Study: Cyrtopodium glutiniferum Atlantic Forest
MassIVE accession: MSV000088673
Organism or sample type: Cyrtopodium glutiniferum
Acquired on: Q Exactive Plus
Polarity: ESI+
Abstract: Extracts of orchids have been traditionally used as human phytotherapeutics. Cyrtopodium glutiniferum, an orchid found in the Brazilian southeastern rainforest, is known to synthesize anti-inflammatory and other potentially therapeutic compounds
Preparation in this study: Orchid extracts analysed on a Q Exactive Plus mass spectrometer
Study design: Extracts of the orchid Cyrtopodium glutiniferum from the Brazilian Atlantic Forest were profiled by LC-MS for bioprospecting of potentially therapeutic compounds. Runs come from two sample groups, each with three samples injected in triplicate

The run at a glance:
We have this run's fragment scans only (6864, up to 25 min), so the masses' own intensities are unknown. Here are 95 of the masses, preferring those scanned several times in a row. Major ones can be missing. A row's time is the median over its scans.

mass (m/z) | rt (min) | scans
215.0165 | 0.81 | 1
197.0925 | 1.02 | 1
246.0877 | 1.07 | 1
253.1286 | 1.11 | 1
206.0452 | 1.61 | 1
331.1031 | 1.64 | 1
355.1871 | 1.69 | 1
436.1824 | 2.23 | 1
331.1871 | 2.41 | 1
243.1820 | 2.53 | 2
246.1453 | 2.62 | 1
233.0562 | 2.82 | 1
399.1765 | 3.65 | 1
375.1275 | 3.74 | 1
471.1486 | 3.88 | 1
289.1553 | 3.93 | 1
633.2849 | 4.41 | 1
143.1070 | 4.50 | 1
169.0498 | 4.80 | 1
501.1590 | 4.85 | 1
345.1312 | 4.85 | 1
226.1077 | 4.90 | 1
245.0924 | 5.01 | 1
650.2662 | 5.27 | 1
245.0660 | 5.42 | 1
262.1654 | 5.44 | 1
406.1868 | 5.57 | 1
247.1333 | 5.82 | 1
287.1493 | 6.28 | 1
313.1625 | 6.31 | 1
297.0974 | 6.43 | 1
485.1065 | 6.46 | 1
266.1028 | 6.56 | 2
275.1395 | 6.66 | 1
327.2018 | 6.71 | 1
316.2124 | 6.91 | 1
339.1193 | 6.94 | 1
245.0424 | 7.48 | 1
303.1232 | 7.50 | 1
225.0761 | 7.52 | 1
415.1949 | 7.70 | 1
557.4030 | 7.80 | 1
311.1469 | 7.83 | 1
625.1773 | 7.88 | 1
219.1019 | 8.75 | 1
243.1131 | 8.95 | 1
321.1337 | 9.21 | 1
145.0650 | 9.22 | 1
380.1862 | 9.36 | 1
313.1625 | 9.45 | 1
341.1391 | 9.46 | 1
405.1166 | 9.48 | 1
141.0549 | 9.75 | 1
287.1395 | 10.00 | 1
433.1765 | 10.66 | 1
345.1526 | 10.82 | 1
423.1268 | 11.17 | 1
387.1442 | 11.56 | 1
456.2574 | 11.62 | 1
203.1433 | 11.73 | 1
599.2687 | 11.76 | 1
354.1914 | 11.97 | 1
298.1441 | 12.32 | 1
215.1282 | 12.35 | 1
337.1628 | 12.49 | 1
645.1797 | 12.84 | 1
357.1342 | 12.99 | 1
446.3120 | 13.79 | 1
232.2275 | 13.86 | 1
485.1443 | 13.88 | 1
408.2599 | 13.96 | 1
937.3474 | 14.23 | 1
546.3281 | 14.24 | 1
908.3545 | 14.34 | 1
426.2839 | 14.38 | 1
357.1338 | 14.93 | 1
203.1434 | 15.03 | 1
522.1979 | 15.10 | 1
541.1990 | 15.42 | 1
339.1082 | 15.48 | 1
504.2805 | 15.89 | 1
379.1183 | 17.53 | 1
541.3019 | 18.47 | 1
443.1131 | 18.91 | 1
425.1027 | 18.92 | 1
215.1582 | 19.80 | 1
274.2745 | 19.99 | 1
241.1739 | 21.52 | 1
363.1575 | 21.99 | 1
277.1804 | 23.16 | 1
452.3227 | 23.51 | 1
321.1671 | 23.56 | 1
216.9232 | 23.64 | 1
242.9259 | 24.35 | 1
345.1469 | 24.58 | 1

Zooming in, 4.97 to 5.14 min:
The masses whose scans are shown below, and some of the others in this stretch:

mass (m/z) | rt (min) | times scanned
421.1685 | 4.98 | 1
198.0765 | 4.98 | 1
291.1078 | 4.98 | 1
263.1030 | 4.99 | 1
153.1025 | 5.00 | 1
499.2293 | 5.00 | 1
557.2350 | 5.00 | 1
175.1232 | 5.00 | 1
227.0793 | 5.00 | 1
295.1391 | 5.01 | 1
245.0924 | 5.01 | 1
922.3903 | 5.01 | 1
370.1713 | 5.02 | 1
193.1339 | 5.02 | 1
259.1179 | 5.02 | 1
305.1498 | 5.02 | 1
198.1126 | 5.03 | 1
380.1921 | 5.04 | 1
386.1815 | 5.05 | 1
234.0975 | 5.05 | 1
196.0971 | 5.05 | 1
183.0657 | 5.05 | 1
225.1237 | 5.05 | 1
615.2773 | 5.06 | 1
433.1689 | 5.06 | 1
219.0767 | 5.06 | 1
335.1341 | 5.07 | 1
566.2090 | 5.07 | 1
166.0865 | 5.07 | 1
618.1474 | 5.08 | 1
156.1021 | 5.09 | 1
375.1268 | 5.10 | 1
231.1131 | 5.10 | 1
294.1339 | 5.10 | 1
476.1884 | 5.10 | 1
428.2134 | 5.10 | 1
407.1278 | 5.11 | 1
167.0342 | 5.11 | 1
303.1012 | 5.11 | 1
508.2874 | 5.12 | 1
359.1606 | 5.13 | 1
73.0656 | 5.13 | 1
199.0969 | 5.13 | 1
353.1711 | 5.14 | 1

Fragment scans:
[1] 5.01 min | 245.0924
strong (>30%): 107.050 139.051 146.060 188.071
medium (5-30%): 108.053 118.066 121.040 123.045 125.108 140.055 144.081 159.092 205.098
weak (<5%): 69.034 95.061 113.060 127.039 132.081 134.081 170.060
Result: Likely formula C13H12N2O3 ([M+H]+, ion C13H13N2O3+). Confidence 0.99.
Fragment ions: 188.071 C11H10NO2+ (loss of C2H3NO); 159.092 C10H11N2+ (loss of C3H2O3); 146.060 C9H8NO+ (loss of C4H5NO2); 144.081 C10H10N+; 139.051 C6H7N2O2+; 123.045 C7H7O2+; 121.040 C6H5N2O+; 118.066 C8H8N+; 107.050 C7H7O+

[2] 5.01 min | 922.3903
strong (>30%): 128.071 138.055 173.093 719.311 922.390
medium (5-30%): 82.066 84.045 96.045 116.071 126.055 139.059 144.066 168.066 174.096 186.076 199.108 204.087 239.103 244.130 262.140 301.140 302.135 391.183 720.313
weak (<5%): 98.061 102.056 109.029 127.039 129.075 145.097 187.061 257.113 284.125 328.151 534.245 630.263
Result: Tentative: (NAG)(anNAM)-AemA (C37H59N7O20, [M+H]+), CC(=O)NC1C(OC2C3COC(O3)C(NC(C)=O)C2OC(C)C(=O)NC(C)C(=O)NC(CCC(=O)NC(CCCC(N)C(=O)O)C(=O)NC(C)C(=O)O)C(=O)O)OC(CO)C(O)C1O, or a close isomer. (Organic acids and derivatives > Carboxylic acids and derivatives).
Fragment ions: 922.390 C37H60N7O20+ precursor; 328.151 C14H22N3O6+; 302.135 C10H18N6O5+•; 284.125 C12H18N3O5+; 262.140 C10H20N3O5+; 244.130 C10H18N3O4+; 239.103 C11H15N2O4+; 204.087 C8H14NO5+; 199.108 C9H15N2O3+; 186.076 C8H12NO4+; 173.093 C7H13N2O3+; 168.066 C8H10NO3+; 145.097 C6H13N2O2+; 144.066 C6H10NO3+; 138.055 C7H8NO2+; 128.071 C6H10NO2+; 126.055 C6H8NO2+; 116.071 C5H10NO2+; 98.061 C5H8NO+

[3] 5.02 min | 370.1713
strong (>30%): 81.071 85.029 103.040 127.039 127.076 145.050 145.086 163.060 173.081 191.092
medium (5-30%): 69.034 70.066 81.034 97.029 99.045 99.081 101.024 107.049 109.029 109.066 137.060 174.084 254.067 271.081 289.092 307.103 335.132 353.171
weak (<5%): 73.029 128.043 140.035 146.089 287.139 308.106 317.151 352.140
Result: Likely formula C14H24O10 ([M+NH4]+, ion C14H28NO10+). Confidence 0.99.
Fragment ions: 307.103 C12H19O9+; 289.092 C12H17O8+; 254.067 C11H12NO6+; 191.092 C8H15O5+; 173.081 C8H13O4+; 163.060 C6H11O5+; 145.086 C7H13O3+; 145.050 C6H9O4+; 137.060 C8H9O2+; 127.076 C7H11O2+; 127.039 C6H7O3+; 109.066 C7H9O+; 109.029 C6H5O2+; 107.049 C7H7O+; 103.040 C4H7O3+; 101.024 C4H5O3+; 99.081 C6H11O+; 99.045 C5H7O2+; 97.029 C5H5O2+; 85.029 C4H5O2+; 81.071 C6H9+; 81.034 C5H5O+; 69.034 C4H5O+

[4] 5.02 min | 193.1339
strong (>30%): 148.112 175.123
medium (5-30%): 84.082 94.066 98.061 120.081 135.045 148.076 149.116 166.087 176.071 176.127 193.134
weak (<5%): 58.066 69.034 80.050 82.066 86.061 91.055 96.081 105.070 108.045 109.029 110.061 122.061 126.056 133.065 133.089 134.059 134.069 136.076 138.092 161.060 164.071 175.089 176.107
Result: Composition C11H17N2O+; not identified further. Confidence 0.99.
Fragment ions: 193.134 C11H17N2O+ precursor; 175.123 C11H15N2+ (loss of H2O); 148.112 C10H14N+ (loss of CH3NO); 148.076 C9H10NO+ (loss of C2H7N); 133.065 C9H9O+ (loss of C2H8N2); 120.081 C8H10N+ (loss of C3H7NO); 105.070 C8H9+ (loss of C3H8N2O); 98.061 C5H8NO+ (loss of C6H9N); 94.066 C6H8N+ (loss of C5H9NO); 84.082 C5H10N+; 69.034 C4H5O+

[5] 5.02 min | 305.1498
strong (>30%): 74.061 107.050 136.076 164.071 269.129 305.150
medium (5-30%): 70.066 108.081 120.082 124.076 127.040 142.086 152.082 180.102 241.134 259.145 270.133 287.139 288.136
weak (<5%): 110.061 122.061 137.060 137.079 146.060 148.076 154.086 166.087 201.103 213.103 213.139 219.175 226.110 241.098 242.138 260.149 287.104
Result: Composition C16H21N2O4+; not identified further. Confidence 0.99.
Fragment ions: 305.150 C16H21N2O4+ precursor; 269.129 C16H17N2O2+ (loss of 2 H2O); 259.145 C15H19N2O2+ (loss of CH2O2); 241.134 C15H17N2O+ (loss of CH2O2 + H2O); 241.098 C14H13N2O2+; 213.139 C14H17N2+ (loss of C2H4O4); 213.103 C13H13N2O+ (loss of C3H8O3); 201.103 C12H13N2O+; 180.102 C10H14NO2+; 166.087 C9H12NO2+; 164.071 C9H10NO2+; 154.086 C8H12NO2+; 148.076 C9H10NO+; 146.060 C9H8NO+; 142.086 C7H12NO2+; 137.060 C8H9O2+; 136.076 C8H10NO+; 127.040 C6H7O3+; 124.076 C7H10NO+; 122.061 C7H8NO+; 120.082 C8H10N+; 110.061 C6H8NO+; 108.081 C7H10N+; 107.050 C7H7O+; 74.061 C3H8NO+; 70.066 C4H8N+

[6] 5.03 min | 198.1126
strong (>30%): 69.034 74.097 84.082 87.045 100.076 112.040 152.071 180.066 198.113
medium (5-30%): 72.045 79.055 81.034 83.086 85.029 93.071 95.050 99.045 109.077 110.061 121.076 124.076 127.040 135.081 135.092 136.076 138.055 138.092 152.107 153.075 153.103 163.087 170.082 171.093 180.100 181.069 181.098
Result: Composition C10H16NO3+; not identified further. Confidence 0.99.
Fragment ions: 198.113 C10H16NO3+ precursor; 170.082 C8H12NO3+ (loss of C2H4); 152.107 C9H14NO+ (loss of CH2O2); 152.071 C8H10NO2+ (loss of C2H6O); 138.092 C8H12NO+ (loss of C2H4O2); 138.055 C7H8NO2+ (loss of C3H8O); 136.076 C8H10NO+ (loss of C2H6O2); 135.081 C9H11O+ (loss of CH5NO2); 127.040 C6H7O3+ (loss of C4H9N); 124.076 C7H10NO+ (loss of C3H6O2); 112.040 C5H6NO2+ (loss of C5H10O); 110.061 C6H8NO+ (loss of C4H8O2); 100.076 C5H10NO+ (loss of C5H6O2); 99.045 C5H7O2+ (loss of C5H9NO); 95.050 C6H7O+; 93.071 C7H9+; 87.045 C4H7O2+; 85.029 C4H5O2+; 84.082 C5H10N+; 83.086 C6H11+; 81.034 C5H5O+; 79.055 C6H7+; 74.097 C4H12N+; 72.045 C3H6NO+; 69.034 C4H5O+

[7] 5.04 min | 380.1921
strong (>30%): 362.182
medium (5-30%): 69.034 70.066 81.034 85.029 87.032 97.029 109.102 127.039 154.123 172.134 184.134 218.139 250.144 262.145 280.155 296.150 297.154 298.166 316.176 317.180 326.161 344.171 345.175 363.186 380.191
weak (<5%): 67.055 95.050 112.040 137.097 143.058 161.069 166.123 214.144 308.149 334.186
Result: Likely formula C16H29NO9 ([M+H]+, ion C16H30NO9+). Confidence 0.99. Class: Carboxylic acids and derivatives.
Fragment ions: 380.191 C16H30NO9+ precursor; 362.182 C16H28NO8+ (loss of H2O); 344.171 C16H26NO7+ (loss of 2 H2O); 326.161 C16H24NO6+ (loss of 3 H2O); 316.176 C15H26NO6+ (loss of CH2O2 + H2O); 298.166 C15H24NO5+; 296.150 C15H22NO5+; 280.155 C15H22NO4+; 262.145 C15H20NO3+; 250.144 C14H20NO3+; 184.134 C10H18NO2+; 172.134 C9H18NO2+; 166.123 C10H16NO+; 154.123 C9H16NO+; 127.039 C6H7O3+; 112.040 C5H6NO2+; 109.102 C8H13+; 97.029 C5H5O2+; 85.029 C4H5O2+; 81.034 C5H5O+; 70.066 C4H8N+; 69.034 C4H5O+; 67.055 C5H7+

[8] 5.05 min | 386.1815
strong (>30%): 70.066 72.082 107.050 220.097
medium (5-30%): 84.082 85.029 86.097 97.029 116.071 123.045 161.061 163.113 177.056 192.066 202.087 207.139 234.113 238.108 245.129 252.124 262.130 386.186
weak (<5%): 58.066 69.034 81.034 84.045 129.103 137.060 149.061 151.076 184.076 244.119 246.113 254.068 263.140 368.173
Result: Composition C18H28NO8+; not identified further. Confidence 0.95.
Fragment ions: 386.186 C18H28NO8+ precursor; 262.130 C11H20NO6+; 252.124 C13H18NO4+; 238.108 C12H16NO4+; 234.113 C13H16NO3+; 220.097 C12H14NO3+; 207.139 C13H19O2+; 202.087 C12H12NO2+; 192.066 C10H10NO3+; 177.056 C10H9O3+; 163.113 C11H15O+; 161.061 C10H9O2+; 137.060 C8H9O2+; 123.045 C7H7O2+; 116.071 C5H10NO2+; 107.050 C7H7O+; 97.029 C5H5O2+; 86.097 C5H12N+; 85.029 C4H5O2+; 84.082 C5H10N+; 84.045 C4H6NO+; 81.034 C5H5O+; 72.082 C4H10N+; 70.066 C4H8N+; 69.034 C4H5O+

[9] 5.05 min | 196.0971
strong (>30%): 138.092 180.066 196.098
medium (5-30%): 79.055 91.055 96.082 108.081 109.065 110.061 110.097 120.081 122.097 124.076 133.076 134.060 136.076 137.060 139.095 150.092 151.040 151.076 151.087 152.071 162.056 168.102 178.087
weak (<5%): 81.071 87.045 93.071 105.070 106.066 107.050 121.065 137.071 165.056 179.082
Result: Likely formula C10H13NO3 ([M+H]+, ion C10H14NO3+). Confidence 0.78.
Fragment ions: 196.098 C10H14NO3+ precursor; 180.066 C9H10NO3+ (loss of CH4); 178.087 C10H12NO2+ (loss of H2O); 168.102 C9H14NO2+ (loss of CO); 165.056 C9H9O3+ (loss of CH5N); 162.056 C9H8NO2+; 152.071 C8H10NO2+ (loss of C2H4O); 151.076 C9H11O2+ (loss of CH3NO); 151.040 C8H7O3+ (loss of C2H7N); 150.092 C9H12NO+ (loss of CH2O2); 138.092 C8H12NO+ (loss of C2H2O2); 137.060 C8H9O2+ (loss of C2H5NO); 136.076 C8H10NO+ (loss of C2H4O2); 134.060 C8H8NO+ (loss of C2H6O2); 124.076 C7H10NO+ (loss of C3H4O2); 122.097 C8H12N+ (loss of C2H2O3); 121.065 C8H9O+ (loss of C2H5NO2); 120.081 C8H10N+ (loss of C2H4O3); 110.097 C7H12N+ (loss of C3H2O3); 110.061 C6H8NO+ (loss of C4H6O2); 109.065 C7H9O+ (loss of C3H5NO2); 108.081 C7H10N+ (loss of C3H4O3); 107.050 C7H7O+ (loss of C3H7NO2); 105.070 C8H9+ (loss of C2H5NO3); 96.082 C6H10N+; 93.071 C7H9+; 91.055 C7H7+; 87.045 C4H7O2+; 81.071 C6H9+; 79.055 C6H7+

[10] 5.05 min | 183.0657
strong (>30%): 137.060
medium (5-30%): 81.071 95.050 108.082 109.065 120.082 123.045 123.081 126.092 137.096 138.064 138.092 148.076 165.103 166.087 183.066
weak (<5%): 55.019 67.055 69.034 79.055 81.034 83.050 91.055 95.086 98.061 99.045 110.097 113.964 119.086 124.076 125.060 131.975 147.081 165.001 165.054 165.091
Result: Likely formula C9H10O4 ([M+H]+, ion C9H11O4+). Confidence 0.97.
Fragment ions: 183.066 C9H11O4+ precursor; 137.060 C8H9O2+ (loss of CH2O2); 125.060 C7H9O2+ (loss of C2H2O2); 123.045 C7H7O2+ (loss of C2H4O2); 109.065 C7H9O+ (loss of C2H2O3); 95.050 C6H7O+ (loss of C3H4O3); 91.055 C7H7+ (loss of C2H4O4); 81.071 C6H9+; 79.055 C6H7+; 67.055 C5H7+; 55.019 C3H3O+

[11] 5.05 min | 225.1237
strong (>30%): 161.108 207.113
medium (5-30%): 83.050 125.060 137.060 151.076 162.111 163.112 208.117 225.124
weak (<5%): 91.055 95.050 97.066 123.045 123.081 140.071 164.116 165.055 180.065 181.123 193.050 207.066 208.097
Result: Likely formula C11H16N2O3 ([M+H]+, ion C11H17N2O3+). Confidence 0.87.
Fragment ions: 225.124 C11H17N2O3+ precursor; 207.113 C11H15N2O2+ (loss of H2O); 161.108 C10H13N2+ (loss of CH2O2 + H2O); 151.076 C9H11O2+ (loss of C2H6N2O); 137.060 C8H9O2+ (loss of C3H8N2O); 125.060 C7H9O2+; 83.050 C5H7O+

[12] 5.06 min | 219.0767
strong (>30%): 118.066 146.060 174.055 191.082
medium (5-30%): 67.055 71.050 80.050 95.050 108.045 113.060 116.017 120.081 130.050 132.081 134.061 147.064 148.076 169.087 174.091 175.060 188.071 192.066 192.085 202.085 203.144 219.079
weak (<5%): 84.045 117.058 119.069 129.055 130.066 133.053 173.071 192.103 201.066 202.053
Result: Likely formula C11H10N2O3 ([M+H]+, ion C11H11N2O3+). Confidence 0.92.
Fragment ions: 219.079 C11H11N2O3+ precursor; 201.066 C11H9N2O2+ (loss of H2O); 192.066 C10H10NO3+ (loss of HCN); 191.082 C10H11N2O2+ (loss of CO); 174.055 C10H8NO2+ (loss of CH3NO); 173.071 C10H9N2O+ (loss of CH2O2); 148.076 C9H10NO+ (loss of C2HNO2); 146.060 C9H8NO+ (loss of C2H3NO2); 134.061 C8H8NO+ (loss of C3H3NO2); 132.081 C9H10N+ (loss of C2HNO3); 130.066 C9H8N+ (loss of C2H3NO3); 130.050 C5H8NO3+ (loss of C6H3N); 120.081 C8H10N+ (loss of C3HNO3); 118.066 C8H8N+; 108.045 C6H6NO+; 95.050 C6H7O+; 84.045 C4H6NO+; 80.050 C5H6N+; 71.050 C4H7O+; 67.055 C5H7+

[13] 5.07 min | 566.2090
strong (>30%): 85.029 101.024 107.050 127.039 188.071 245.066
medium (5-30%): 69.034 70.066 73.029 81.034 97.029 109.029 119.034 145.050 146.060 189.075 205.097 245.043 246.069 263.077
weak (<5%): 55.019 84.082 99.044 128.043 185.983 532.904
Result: Composition C23H36NO15+; not identified further. Confidence 1.00. Class: Saccharolipids.
Fragment ions: 263.077 C10H15O8+; 245.066 C10H13O7+; 188.071 C11H10NO2+; 145.050 C6H9O4+; 127.039 C6H7O3+; 119.034 C4H7O4+; 109.029 C6H5O2+; 107.050 C7H7O+; 101.024 C4H5O3+; 99.044 C5H7O2+; 97.029 C5H5O2+; 85.029 C4H5O2+; 81.034 C5H5O+; 73.029 C3H5O2+; 69.034 C4H5O+

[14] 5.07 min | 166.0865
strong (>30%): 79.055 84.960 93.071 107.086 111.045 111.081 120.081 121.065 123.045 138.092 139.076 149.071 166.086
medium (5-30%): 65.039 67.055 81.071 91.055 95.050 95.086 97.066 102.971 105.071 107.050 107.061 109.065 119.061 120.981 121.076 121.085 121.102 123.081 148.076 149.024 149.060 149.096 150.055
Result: Composition C9H12NO2+; not identified further. Confidence 0.98.
Fragment ions: 166.086 C9H12NO2+ precursor; 150.055 C8H8NO2+ (loss of CH4); 149.060 C9H9O2+ (loss of NH3); 148.076 C9H10NO+ (loss of H2O); 139.076 C8H11O2+ (loss of HCN); 138.092 C8H12NO+ (loss of CO); 123.081 C8H11O+ (loss of HNCO); 123.045 C7H7O2+ (loss of C2H5N); 121.065 C8H9O+ (loss of CH3NO); 120.081 C8H10N+ (loss of CH2O2); 111.081 C7H11O+ (loss of C2HNO); 111.045 C6H7O2+ (loss of C3H5N); 109.065 C7H9O+ (loss of C2H3NO); 107.086 C8H11+ (loss of CHNO2); 107.050 C7H7O+ (loss of C2H5NO); 105.071 C8H9+ (loss of CH3NO2); 97.066 C6H9O+ (loss of C3H3NO); 95.086 C7H11+ (loss of C2HNO2); 95.050 C6H7O+ (loss of C3H5NO); 93.071 C7H9+ (loss of C2H3NO2); 91.055 C7H7+ (loss of C2H5NO2); 81.071 C6H9+ (loss of C3H3NO2); 79.055 C6H7+ (loss of C3H5NO2); 67.055 C5H7+ (loss of C4H5NO2); 65.039 C5H5+

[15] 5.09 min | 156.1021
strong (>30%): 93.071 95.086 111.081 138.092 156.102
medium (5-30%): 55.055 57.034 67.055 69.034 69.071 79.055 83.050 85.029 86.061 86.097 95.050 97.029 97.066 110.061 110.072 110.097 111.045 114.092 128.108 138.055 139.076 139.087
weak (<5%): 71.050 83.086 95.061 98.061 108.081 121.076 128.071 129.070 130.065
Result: Composition C8H14NO2+; not identified further. Confidence 0.96.
Fragment ions: 156.102 C8H14NO2+ precursor; 139.076 C8H11O2+ (loss of NH3); 138.092 C8H12NO+ (loss of H2O); 128.108 C7H14NO+ (loss of CO); 128.071 C6H10NO2+ (loss of C2H4); 114.092 C6H12NO+ (loss of C2H2O); 111.081 C7H11O+ (loss of CH3NO); 111.045 C6H7O2+ (loss of C2H7N); 110.097 C7H12N+ (loss of CH2O2); 110.061 C6H8NO+ (loss of C2H6O); 108.081 C7H10N+ (loss of CH4O2); 98.061 C5H8NO+ (loss of C3H6O); 97.066 C6H9O+ (loss of C2H5NO); 97.029 C5H5O2+ (loss of C3H9N); 95.086 C7H11+ (loss of CH3NO2); 95.050 C6H7O+ (loss of C2H7NO); 93.071 C7H9+ (loss of CH5NO2); 86.097 C5H12N+ (loss of C3H2O2); 86.061 C4H8NO+ (loss of C4H6O); 85.029 C4H5O2+ (loss of C4H9N); 83.086 C6H11+ (loss of C2H3NO2); 83.050 C5H7O+ (loss of C3H7NO); 79.055 C6H7+ (loss of C2H7NO2); 71.050 C4H7O+ (loss of C4H7NO); 69.071 C5H9+ (loss of C3H5NO2); 69.034 C4H5O+ (loss of C4H9NO); 67.055 C5H7+ (loss of C3H7NO2); 57.034 C3H5O+ (loss of C5H9NO); 55.055 C4H7+

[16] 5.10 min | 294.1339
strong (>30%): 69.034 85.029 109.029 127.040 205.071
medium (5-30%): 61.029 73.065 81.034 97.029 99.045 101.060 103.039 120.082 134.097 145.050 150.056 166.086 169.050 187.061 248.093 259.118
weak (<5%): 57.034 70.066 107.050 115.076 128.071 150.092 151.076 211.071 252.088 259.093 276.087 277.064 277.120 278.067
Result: Likely formula C15H19NO5 ([M+H]+, ion C15H20NO5+). Confidence 0.82.
Fragment ions: 248.093 C13H14NO4+ (loss of C2H6O); 187.061 C8H11O5+; 169.050 C8H9O4+; 166.086 C9H12NO2+; 151.076 C9H11O2+; 150.056 C8H8NO2+; 145.050 C6H9O4+; 134.097 C9H12N+; 128.071 C6H10NO2+; 127.040 C6H7O3+; 120.082 C8H10N+; 115.076 C6H11O2+; 109.029 C6H5O2+; 107.050 C7H7O+; 103.039 C4H7O3+; 101.060 C5H9O2+; 99.045 C5H7O2+; 97.029 C5H5O2+; 85.029 C4H5O2+; 81.034 C5H5O+; 73.065 C4H9O+; 70.066 C4H8N+; 69.034 C4H5O+; 61.029 C2H5O2+

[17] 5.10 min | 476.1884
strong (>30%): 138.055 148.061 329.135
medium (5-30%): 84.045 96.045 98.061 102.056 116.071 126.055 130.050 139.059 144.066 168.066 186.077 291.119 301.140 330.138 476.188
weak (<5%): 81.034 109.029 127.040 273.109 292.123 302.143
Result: (anNAM)-Ae, CC(=O)NC1C2OCC(O2)C(O)C1OC(C)C(=O)NC(C)C(=O)NC(CCC(=O)O)C(=O)O or a close isomer (C19H29N3O11, [M+H]+). Confidence 0.94.
Fragment ions: 476.188 C19H30N3O11+ precursor; 301.140 C13H21N2O6+; 291.119 C11H19N2O7+; 186.077 C8H12NO4+; 168.066 C8H10NO3+; 148.061 C5H10NO4+; 144.066 C6H10NO3+; 138.055 C7H8NO2+; 130.050 C5H8NO3+; 126.055 C6H8NO2+; 116.071 C5H10NO2+; 102.056 C4H8NO2+; 98.061 C5H8NO+; 96.045 C5H6NO+; 84.045 C4H6NO+
Structure candidates, most likely first: 28% (anNAM)-Ae, CC(=O)NC1C2OCC(O2)C(O)C1OC(C)C(=O)NC(C)C(=O)NC(CCC(=O)O)C(=O)O as [M+H]+; 16% CC(=O)NC1C(O)OC(CO)C(O)C1OC(C)C(=O)NC(C)C(=O)NC(CCC(=O)O)C(=O)O as [M+H-H2O]+; 56% other

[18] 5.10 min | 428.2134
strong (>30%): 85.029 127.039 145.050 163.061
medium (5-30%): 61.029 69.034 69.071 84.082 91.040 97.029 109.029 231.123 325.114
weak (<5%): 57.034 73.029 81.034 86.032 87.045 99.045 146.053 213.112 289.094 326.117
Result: Likely formula C17H30O11 ([M+NH4]+, ion C17H34NO11+). Confidence 0.98. Class: Fatty Acyls.
Fragment ions: 325.114 C12H21O10+; 231.123 C11H19O5+; 163.061 C6H11O5+; 145.050 C6H9O4+; 127.039 C6H7O3+; 109.029 C6H5O2+; 99.045 C5H7O2+; 97.029 C5H5O2+; 91.040 C3H7O3+; 85.029 C4H5O2+; 81.034 C5H5O+; 69.071 C5H9+; 69.034 C4H5O+; 61.029 C2H5O2+
Structure candidates for C17H30O11 [M+NH4]+, most likely first: 35% CC(C)=CCOC1OC(COC2OC(CO)C(O)C(O)C2O)C(O)C(O)C1O; 3% Lentztrehalose B, CC(C)=CCOC1C(CO)OC(OC2OC(CO)C(O)C(O)C2O)C(O)C1O; 62% other

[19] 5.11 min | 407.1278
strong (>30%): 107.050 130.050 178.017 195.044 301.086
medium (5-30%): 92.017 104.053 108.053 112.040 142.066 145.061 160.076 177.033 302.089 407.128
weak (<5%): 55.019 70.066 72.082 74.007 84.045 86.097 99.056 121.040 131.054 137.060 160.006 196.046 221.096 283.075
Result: Likely formula C19H22N2O6S ([M+H]+, ion C19H23N2O6S+). Confidence 0.94.
Fragment ions: 407.128 C19H23N2O6S+ precursor; 301.086 C12H17N2O5S+; 195.044 C5H11N2O4S+; 178.017 C5H8NO4S+; 177.033 C5H9N2O3S+; 160.076 C10H10NO+; 145.061 C5H9N2O3+; 142.066 C10H8N+; 130.050 C5H8NO3+; 112.040 C5H6NO2+; 107.050 C7H7O+; 104.053 C4H10NS+; 92.017 C2H6NOS+; 74.007 C2H4NS+; 72.082 C4H10N+

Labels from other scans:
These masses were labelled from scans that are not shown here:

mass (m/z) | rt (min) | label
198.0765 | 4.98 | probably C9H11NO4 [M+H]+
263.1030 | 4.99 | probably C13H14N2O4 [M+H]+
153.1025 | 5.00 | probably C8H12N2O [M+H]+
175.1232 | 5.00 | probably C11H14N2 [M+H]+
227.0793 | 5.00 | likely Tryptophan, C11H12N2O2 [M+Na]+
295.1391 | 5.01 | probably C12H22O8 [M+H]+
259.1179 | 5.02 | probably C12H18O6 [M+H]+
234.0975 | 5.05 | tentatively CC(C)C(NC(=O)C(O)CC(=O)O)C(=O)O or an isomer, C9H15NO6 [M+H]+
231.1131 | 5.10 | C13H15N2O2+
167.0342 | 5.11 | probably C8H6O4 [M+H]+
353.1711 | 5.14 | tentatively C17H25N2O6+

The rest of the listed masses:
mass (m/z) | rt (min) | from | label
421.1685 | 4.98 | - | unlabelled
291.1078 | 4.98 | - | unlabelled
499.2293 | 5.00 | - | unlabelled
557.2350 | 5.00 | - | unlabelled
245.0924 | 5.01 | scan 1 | probably C13H12N2O3 [M+H]+
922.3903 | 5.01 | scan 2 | tentatively (NAG)(anNAM)-AemA or an isomer, C37H59N7O20 [M+H]+
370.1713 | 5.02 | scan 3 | probably C14H24O10 [M+NH4]+
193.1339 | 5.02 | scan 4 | C11H17N2O+
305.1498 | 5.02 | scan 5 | C16H21N2O4+
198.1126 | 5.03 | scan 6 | C10H16NO3+
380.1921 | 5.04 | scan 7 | probably C16H29NO9 [M+H]+
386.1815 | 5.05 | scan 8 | C18H28NO8+
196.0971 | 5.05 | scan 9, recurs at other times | probably C10H13NO3 [M+H]+ (perhaps background, or a peak's tail)
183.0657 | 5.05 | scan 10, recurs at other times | probably C9H10O4 [M+H]+ (perhaps background, or a peak's tail)
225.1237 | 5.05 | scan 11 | probably C11H16N2O3 [M+H]+
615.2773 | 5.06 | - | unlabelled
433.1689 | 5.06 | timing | probably [M+Na]+ of the molecule that gives 428.2134 (C17H30O11)
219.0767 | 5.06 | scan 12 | probably C11H10N2O3 [M+H]+
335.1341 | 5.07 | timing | probably [M+H-H2O]+ of the molecule that gives 370.1713 (C14H24O10)
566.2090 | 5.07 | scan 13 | C23H36NO15+
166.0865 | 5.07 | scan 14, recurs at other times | C9H12NO2+ (perhaps background, or a peak's tail)
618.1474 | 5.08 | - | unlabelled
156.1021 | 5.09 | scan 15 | C8H14NO2+
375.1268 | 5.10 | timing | probably [M+Na]+ of the molecule that gives 370.1713 (C14H24O10)
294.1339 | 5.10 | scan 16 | probably C15H19NO5 [M+H]+
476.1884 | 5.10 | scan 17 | (anNAM)-Ae or an isomer, C19H29N3O11 [M+H]+
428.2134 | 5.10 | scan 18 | probably C17H30O11 [M+NH4]+
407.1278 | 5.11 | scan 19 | probably C19H22N2O6S [M+H]+
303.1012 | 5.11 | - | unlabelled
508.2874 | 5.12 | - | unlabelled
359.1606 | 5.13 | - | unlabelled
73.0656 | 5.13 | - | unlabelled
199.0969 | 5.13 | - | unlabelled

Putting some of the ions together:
- At 5.02 min, 3 masses probably come from one molecule, C14H24O10: 370.1713 [M+NH4]+, 375.1268 [M+Na]+ and 335.1341 [M+H-H2O]+.
- At 5.10 min, 2 masses probably come from one molecule, C17H30O11: 428.2134 [M+NH4]+ and 433.1689 [M+Na]+.